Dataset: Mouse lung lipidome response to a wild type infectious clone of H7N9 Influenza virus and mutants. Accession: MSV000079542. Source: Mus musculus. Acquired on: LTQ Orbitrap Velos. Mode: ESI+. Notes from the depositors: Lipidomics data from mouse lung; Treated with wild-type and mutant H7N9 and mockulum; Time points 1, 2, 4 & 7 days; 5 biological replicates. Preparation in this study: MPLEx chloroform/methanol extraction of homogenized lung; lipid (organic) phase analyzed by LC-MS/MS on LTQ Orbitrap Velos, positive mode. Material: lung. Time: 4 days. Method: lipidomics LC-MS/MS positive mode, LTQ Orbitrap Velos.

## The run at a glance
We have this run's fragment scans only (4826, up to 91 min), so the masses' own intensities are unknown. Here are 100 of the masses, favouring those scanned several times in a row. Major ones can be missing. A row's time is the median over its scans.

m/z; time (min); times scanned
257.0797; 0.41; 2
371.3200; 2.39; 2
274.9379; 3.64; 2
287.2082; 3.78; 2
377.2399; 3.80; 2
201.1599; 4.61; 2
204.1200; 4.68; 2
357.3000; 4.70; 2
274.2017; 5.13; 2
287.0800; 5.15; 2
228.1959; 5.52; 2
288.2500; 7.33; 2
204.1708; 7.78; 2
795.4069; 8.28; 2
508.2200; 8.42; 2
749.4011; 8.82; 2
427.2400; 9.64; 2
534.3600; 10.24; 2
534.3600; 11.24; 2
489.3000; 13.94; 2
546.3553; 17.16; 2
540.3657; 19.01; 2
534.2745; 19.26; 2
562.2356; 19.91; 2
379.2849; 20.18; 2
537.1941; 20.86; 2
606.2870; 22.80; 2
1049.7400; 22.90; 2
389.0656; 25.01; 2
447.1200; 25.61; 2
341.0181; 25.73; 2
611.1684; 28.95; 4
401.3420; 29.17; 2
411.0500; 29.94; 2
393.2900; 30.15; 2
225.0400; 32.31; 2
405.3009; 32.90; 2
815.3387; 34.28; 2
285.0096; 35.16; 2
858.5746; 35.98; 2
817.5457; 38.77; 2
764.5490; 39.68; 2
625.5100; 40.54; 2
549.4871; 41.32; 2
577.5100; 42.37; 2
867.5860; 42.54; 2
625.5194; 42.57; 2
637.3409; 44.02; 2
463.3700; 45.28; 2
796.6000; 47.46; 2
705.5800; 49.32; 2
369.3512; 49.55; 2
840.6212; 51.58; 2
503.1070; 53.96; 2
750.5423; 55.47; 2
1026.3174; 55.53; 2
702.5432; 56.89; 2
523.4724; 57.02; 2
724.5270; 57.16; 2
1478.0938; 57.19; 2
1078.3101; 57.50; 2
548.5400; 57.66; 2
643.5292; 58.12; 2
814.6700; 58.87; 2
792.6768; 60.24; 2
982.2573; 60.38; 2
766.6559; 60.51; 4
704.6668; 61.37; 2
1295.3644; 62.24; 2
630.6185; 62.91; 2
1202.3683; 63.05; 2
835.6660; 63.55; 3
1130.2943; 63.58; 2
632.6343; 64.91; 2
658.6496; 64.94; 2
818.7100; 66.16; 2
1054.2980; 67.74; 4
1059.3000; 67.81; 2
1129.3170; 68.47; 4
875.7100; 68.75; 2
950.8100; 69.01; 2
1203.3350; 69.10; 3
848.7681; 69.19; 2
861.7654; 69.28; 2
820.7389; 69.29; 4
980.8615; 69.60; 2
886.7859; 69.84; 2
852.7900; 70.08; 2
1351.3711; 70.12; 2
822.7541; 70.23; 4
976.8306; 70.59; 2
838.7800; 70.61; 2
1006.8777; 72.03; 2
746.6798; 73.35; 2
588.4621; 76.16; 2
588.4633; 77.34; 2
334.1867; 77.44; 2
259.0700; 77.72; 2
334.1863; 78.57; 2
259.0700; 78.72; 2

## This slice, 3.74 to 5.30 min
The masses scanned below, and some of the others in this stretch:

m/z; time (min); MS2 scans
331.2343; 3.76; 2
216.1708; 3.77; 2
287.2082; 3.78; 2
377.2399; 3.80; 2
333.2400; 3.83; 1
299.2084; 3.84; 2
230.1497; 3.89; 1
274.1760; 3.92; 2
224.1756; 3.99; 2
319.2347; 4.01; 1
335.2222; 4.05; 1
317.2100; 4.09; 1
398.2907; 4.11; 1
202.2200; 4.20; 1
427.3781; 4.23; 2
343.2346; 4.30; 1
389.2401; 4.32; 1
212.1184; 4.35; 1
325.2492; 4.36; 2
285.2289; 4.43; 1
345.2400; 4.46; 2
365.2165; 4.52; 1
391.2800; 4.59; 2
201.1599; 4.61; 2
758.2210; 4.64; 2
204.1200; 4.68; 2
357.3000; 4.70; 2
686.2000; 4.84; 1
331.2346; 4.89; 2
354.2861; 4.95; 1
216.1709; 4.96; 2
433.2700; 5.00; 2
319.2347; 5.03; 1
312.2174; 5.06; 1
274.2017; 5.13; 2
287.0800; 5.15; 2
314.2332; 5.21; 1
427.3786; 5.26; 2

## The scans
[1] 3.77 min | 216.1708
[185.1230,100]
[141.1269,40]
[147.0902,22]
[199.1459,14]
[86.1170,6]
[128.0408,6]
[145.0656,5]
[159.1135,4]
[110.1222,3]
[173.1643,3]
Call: Composition C10H22N3O2+; not identified further. A better scan would help confirm this. Some main peaks are unassigned, so the spectrum may be mixed.

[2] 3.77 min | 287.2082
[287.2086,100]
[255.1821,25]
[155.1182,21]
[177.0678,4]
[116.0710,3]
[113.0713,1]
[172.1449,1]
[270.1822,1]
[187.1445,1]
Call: Formula C13H26N4O3 ([M+H]+), rings plus double bonds: 3. No structure assigned.
Peak formulas, by exact mass: 287.2086 C13H27N4O3+ (precursor); 270.1822 C13H24N3O3+; 255.1821 C12H23N4O2+; 172.1449 C8H18N3O+; 155.1182 C8H15N2O+; 116.0710 C5H10NO2+; 113.0713 C5H9N2O+

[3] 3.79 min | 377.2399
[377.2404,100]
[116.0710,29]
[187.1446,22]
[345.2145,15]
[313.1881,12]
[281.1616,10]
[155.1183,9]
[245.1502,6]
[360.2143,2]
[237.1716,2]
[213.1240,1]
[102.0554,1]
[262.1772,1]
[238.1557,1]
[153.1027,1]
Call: Tentatively COC(=O)NCCCNCCCCN(CCCNC(=O)OC)C(=O)OC (C16H32N4O6, [M+H]+).
Peak formulas, by exact mass: 377.2404 C16H33N4O6+ (precursor); 360.2143 C16H30N3O6+; 345.2145 C15H29N4O5+; 313.1881 C14H25N4O4+; 281.1616 C13H21N4O3+; 245.1502 C11H21N2O4+; 187.1446 C9H19N2O2+; 155.1183 C8H15N2O+; 116.0710 C5H10NO2+
Structure candidates for C16H32N4O6 [M+H]+, most likely first: COC(=O)NCCCNCCCCN(CCCNC(=O)OC)C(=O)OC (0.70); not listed (0.30)

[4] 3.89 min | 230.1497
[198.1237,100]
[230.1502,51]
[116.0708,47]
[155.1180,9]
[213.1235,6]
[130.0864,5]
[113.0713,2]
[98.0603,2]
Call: Composition C10H20N3O3+; not identified further.
Peak formulas, by exact mass: 230.1502 C10H20N3O3+ (precursor); 213.1235 C10H17N2O3+; 198.1237 C9H16N3O2+; 155.1180 C8H15N2O+; 130.0864 C6H12NO2+; 116.0708 C5H10NO2+

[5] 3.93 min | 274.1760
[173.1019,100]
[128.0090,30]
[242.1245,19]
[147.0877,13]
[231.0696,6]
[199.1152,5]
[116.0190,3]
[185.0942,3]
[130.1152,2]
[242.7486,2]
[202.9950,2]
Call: Tentative composition C12H24N3O4+. A better scan would help confirm this. Some main peaks are unassigned, so the spectrum may be mixed.

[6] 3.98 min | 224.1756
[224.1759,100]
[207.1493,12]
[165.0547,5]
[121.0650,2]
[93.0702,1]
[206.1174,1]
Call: Tentative composition C12H22N3O+.
Peak formulas, by exact mass: 224.1759 C12H22N3O+ (precursor); 207.1493 C12H19N2O+; 121.0650 C8H9O+; 93.0702 C7H9+

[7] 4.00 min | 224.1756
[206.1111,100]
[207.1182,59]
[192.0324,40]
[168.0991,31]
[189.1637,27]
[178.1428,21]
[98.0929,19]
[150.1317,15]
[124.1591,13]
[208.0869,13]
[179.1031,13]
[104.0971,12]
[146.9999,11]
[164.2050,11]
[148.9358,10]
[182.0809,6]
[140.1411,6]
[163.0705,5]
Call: Tentative composition C12H22N3O+. A better scan would help confirm this. Some main peaks are unassigned, so the spectrum may be mixed.

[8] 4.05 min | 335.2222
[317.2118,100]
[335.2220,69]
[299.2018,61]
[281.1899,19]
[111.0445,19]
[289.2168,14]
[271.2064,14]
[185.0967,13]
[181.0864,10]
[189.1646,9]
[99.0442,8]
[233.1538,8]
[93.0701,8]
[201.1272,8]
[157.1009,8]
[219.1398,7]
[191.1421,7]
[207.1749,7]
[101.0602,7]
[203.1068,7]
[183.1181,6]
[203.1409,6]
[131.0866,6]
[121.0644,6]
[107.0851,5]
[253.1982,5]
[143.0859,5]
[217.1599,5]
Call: Formula C20H30O4, ion [M+H]+. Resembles bicyclo-PGE2 (O=C(O)CCCC=CCC1C(=O)CC2C(CCCC)C(=O)CCC12) but not peak for peak; possibly an isomer.
Peak formulas, by exact mass: 335.2220 C20H31O4+ (precursor); 317.2118 C20H29O3+; 299.2018 C20H27O2+; 289.2168 C19H29O2+; 281.1899 C20H25O+; 271.2064 C19H27O+; 233.1538 C15H21O2+; 203.1068 C13H15O2+; 201.1272 C14H17O+; 183.1181 C14H15+

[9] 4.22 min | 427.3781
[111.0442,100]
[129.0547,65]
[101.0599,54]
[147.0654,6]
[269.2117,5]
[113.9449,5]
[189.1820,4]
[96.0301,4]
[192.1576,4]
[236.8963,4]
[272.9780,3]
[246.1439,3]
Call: Ion C26H51O4+, likely [M+H]+ of C26H50O4; structure open. Likely class: Fatty Acyls.
Peak formulas, by exact mass: 269.2117 C16H29O3+; 147.0654 C6H11O4+; 129.0547 C6H9O3+; 111.0442 C6H7O2+; 101.0599 C5H9O2+
Structure candidates for C26H50O4 [M+H]+, most likely first: bis(8-methylnonyl) hexanedioate, CC(C)CCCCCCCOC(=O)CCCCC(=O)OCCCCCCCC(C)C (0.21); didecyl hexanedioate, CCCCCCCCCCOC(=O)CCCCC(=O)OCCCCCCCCCC (0.08); bis(5-methyl-2-propan-2-ylhexyl) hexanedioate, CC(C)CCC(COC(=O)CCCCC(=O)OCC(CCC(C)C)C(C)C)C(C)C (0.03); not listed (0.68)

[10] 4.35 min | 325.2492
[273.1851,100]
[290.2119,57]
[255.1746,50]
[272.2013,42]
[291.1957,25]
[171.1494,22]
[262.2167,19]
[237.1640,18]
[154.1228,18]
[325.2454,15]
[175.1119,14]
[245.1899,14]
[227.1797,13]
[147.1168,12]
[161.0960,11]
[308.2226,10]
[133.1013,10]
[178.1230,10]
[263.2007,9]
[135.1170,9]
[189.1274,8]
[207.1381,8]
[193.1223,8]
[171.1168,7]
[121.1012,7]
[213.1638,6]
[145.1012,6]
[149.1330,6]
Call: Mass differences fit NH3 to 308.2226, H2O + NH3 to 290.2119. By mass alone: 154.1228 C9H16NO+, 149.1330 C11H17+, 147.1168 C11H15+, 145.1012 C11H13+, 135.1170 C10H15+, 133.1013 C10H13+, 121.1012 C9H13+. Formula candidates: C18H33N2O3+, score 0.41.

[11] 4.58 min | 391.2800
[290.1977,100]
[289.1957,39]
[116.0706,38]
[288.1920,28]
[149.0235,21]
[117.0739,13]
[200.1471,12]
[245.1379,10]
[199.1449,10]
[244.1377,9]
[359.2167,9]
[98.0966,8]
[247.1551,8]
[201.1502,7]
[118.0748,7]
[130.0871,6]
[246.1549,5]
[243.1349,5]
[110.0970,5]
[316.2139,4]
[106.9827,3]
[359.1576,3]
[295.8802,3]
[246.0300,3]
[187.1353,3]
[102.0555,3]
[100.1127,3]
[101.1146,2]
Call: By mass alone: 130.0871 C6H12NO2+, 116.0706 C5H10NO2+, 98.0966 C6H12N+.

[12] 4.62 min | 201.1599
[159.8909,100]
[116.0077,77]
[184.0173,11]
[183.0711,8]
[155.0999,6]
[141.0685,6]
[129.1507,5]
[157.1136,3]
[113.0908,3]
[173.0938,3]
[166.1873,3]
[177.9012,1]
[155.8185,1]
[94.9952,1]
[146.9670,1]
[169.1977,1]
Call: Tentative composition C10H21N2O2+. A better scan would help confirm this. Some main peaks are unassigned, so the spectrum may be mixed.

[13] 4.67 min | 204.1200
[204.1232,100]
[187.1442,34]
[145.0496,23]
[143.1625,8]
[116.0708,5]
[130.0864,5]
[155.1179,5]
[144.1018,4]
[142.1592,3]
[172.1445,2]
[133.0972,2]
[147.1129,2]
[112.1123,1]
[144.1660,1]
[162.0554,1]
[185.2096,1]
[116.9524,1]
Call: By mass alone: 133.0972 C5H13N2O2+, 130.0864 C6H12NO2+.

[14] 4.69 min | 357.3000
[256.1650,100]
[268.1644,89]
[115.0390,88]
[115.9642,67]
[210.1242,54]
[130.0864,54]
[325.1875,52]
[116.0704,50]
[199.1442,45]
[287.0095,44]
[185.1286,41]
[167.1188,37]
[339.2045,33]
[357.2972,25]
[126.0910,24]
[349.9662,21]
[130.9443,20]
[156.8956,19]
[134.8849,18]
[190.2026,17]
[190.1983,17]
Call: Tentative composition C21H41O4+. A better scan would help confirm this.

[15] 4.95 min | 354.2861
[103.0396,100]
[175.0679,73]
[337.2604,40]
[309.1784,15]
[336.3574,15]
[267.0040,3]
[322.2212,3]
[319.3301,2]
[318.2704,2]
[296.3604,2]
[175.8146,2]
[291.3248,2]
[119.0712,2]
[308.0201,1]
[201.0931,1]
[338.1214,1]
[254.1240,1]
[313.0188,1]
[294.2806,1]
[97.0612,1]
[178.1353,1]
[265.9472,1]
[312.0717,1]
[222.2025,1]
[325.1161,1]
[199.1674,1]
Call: Mass differences fit NH3 to 337.2604. By mass alone: 103.0396 C4H7O3+.

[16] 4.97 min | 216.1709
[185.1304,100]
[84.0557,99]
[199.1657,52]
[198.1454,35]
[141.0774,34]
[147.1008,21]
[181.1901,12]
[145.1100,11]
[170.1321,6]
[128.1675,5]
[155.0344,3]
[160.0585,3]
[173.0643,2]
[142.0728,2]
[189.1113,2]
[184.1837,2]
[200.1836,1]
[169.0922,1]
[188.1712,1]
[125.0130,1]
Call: Composition C10H22N3O2+; not identified further. A better scan would help confirm this. Some main peaks are unassigned, so the spectrum may be mixed.

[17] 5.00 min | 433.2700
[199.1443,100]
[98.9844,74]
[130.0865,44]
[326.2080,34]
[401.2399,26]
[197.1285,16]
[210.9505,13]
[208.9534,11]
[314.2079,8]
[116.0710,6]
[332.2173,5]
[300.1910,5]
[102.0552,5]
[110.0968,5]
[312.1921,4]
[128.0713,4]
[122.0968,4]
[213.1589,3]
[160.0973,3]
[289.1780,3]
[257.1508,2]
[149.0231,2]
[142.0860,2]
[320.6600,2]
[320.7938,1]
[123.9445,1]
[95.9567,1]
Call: By mass alone: 130.0865 C6H12NO2+, 116.0710 C5H10NO2+.

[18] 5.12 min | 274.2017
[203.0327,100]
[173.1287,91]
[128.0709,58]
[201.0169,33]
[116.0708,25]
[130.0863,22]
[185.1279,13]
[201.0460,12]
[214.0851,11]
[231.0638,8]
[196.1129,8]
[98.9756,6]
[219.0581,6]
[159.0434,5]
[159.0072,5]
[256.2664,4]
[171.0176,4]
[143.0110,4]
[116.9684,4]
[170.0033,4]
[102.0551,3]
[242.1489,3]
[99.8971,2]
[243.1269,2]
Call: Tentative composition C14H28NO4+. A better scan would help confirm this.

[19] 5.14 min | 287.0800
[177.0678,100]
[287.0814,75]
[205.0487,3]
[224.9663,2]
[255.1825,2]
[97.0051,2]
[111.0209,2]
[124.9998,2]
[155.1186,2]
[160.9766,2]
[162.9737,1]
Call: Tentative composition C9H21O6P2+.
Peak formulas, by exact mass: 287.0814 C9H21O6P2+ (precursor); 177.0678 C7H14O3P+
Structure candidates for C9H20O6P2 [M+H]+, most likely first: CCC1(COP(C)(=O)OC)COP(C)(=O)OC1 (0.47); not listed (0.53)

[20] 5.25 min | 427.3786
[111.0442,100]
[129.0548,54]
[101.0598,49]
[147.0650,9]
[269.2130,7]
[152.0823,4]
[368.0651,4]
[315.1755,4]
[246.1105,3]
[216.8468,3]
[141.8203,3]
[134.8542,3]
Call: Ion C26H51O4+, likely [M+H]+ of C26H50O4; structure open. Likely class: Fatty Acyls.
Peak formulas, by exact mass: 147.0650 C6H11O4+; 129.0548 C6H9O3+; 111.0442 C6H7O2+; 101.0598 C5H9O2+
Structure candidates for C26H50O4 [M+H]+, most likely first: bis(8-methylnonyl) hexanedioate, CC(C)CCCCCCCOC(=O)CCCCC(=O)OCCCCCCCC(C)C (0.21); didecyl hexanedioate, CCCCCCCCCCOC(=O)CCCCC(=O)OCCCCCCCCCC (0.08); bis(5-methyl-2-propan-2-ylhexyl) hexanedioate, CC(C)CCC(COC(=O)CCCCC(=O)OCC(CCC(C)C)C(C)C)C(C)C (0.03); not listed (0.68)

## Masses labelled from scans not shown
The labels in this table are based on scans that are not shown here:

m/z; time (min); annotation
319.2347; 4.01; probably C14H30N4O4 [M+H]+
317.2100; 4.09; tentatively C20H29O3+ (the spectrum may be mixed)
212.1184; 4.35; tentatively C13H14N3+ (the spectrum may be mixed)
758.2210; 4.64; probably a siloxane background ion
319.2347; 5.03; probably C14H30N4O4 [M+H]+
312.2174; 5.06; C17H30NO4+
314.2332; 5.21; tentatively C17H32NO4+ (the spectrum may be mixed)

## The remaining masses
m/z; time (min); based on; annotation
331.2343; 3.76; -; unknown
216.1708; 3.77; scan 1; probably C10H22N3O2+ (the spectrum may be mixed)
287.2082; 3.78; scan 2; probably C13H26N4O3 [M+H]+
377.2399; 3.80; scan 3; tentatively COC(=O)NCCCNCCCCN(CCCNC(=O)OC)C(=O)OC, C16H32N4O6 [M+H]+
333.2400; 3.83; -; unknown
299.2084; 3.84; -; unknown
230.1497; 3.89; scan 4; C10H20N3O3+
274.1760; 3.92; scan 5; tentatively C12H24N3O4+ (the spectrum may be mixed)
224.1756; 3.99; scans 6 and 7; tentatively C12H22N3O+
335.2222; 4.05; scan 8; tentatively bicyclo-PGE2 or an isomer, C20H30O4 [M+H]+
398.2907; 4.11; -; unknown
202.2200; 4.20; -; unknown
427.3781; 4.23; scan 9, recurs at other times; probably C26H50O4 [M+H]+ (perhaps background, or a peak's tail)
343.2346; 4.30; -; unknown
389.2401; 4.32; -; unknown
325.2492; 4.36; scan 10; unknown
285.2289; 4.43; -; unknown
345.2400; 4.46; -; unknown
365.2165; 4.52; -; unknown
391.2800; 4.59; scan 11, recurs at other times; unknown (perhaps background, or a peak's tail)
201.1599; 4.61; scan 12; tentatively C10H21N2O2+ (the spectrum may be mixed)
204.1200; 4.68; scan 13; unknown
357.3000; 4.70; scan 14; tentatively C21H41O4+
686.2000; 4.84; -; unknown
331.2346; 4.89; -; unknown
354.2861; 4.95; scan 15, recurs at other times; unknown (perhaps background, or a peak's tail)
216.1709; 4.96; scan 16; probably C10H22N3O2+ (the spectrum may be mixed)
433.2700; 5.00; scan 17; unknown
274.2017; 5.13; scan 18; tentatively C14H28NO4+
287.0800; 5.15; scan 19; tentatively C9H21O6P2+
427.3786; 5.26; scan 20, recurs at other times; probably C26H50O4 [M+H]+ (perhaps background, or a peak's tail)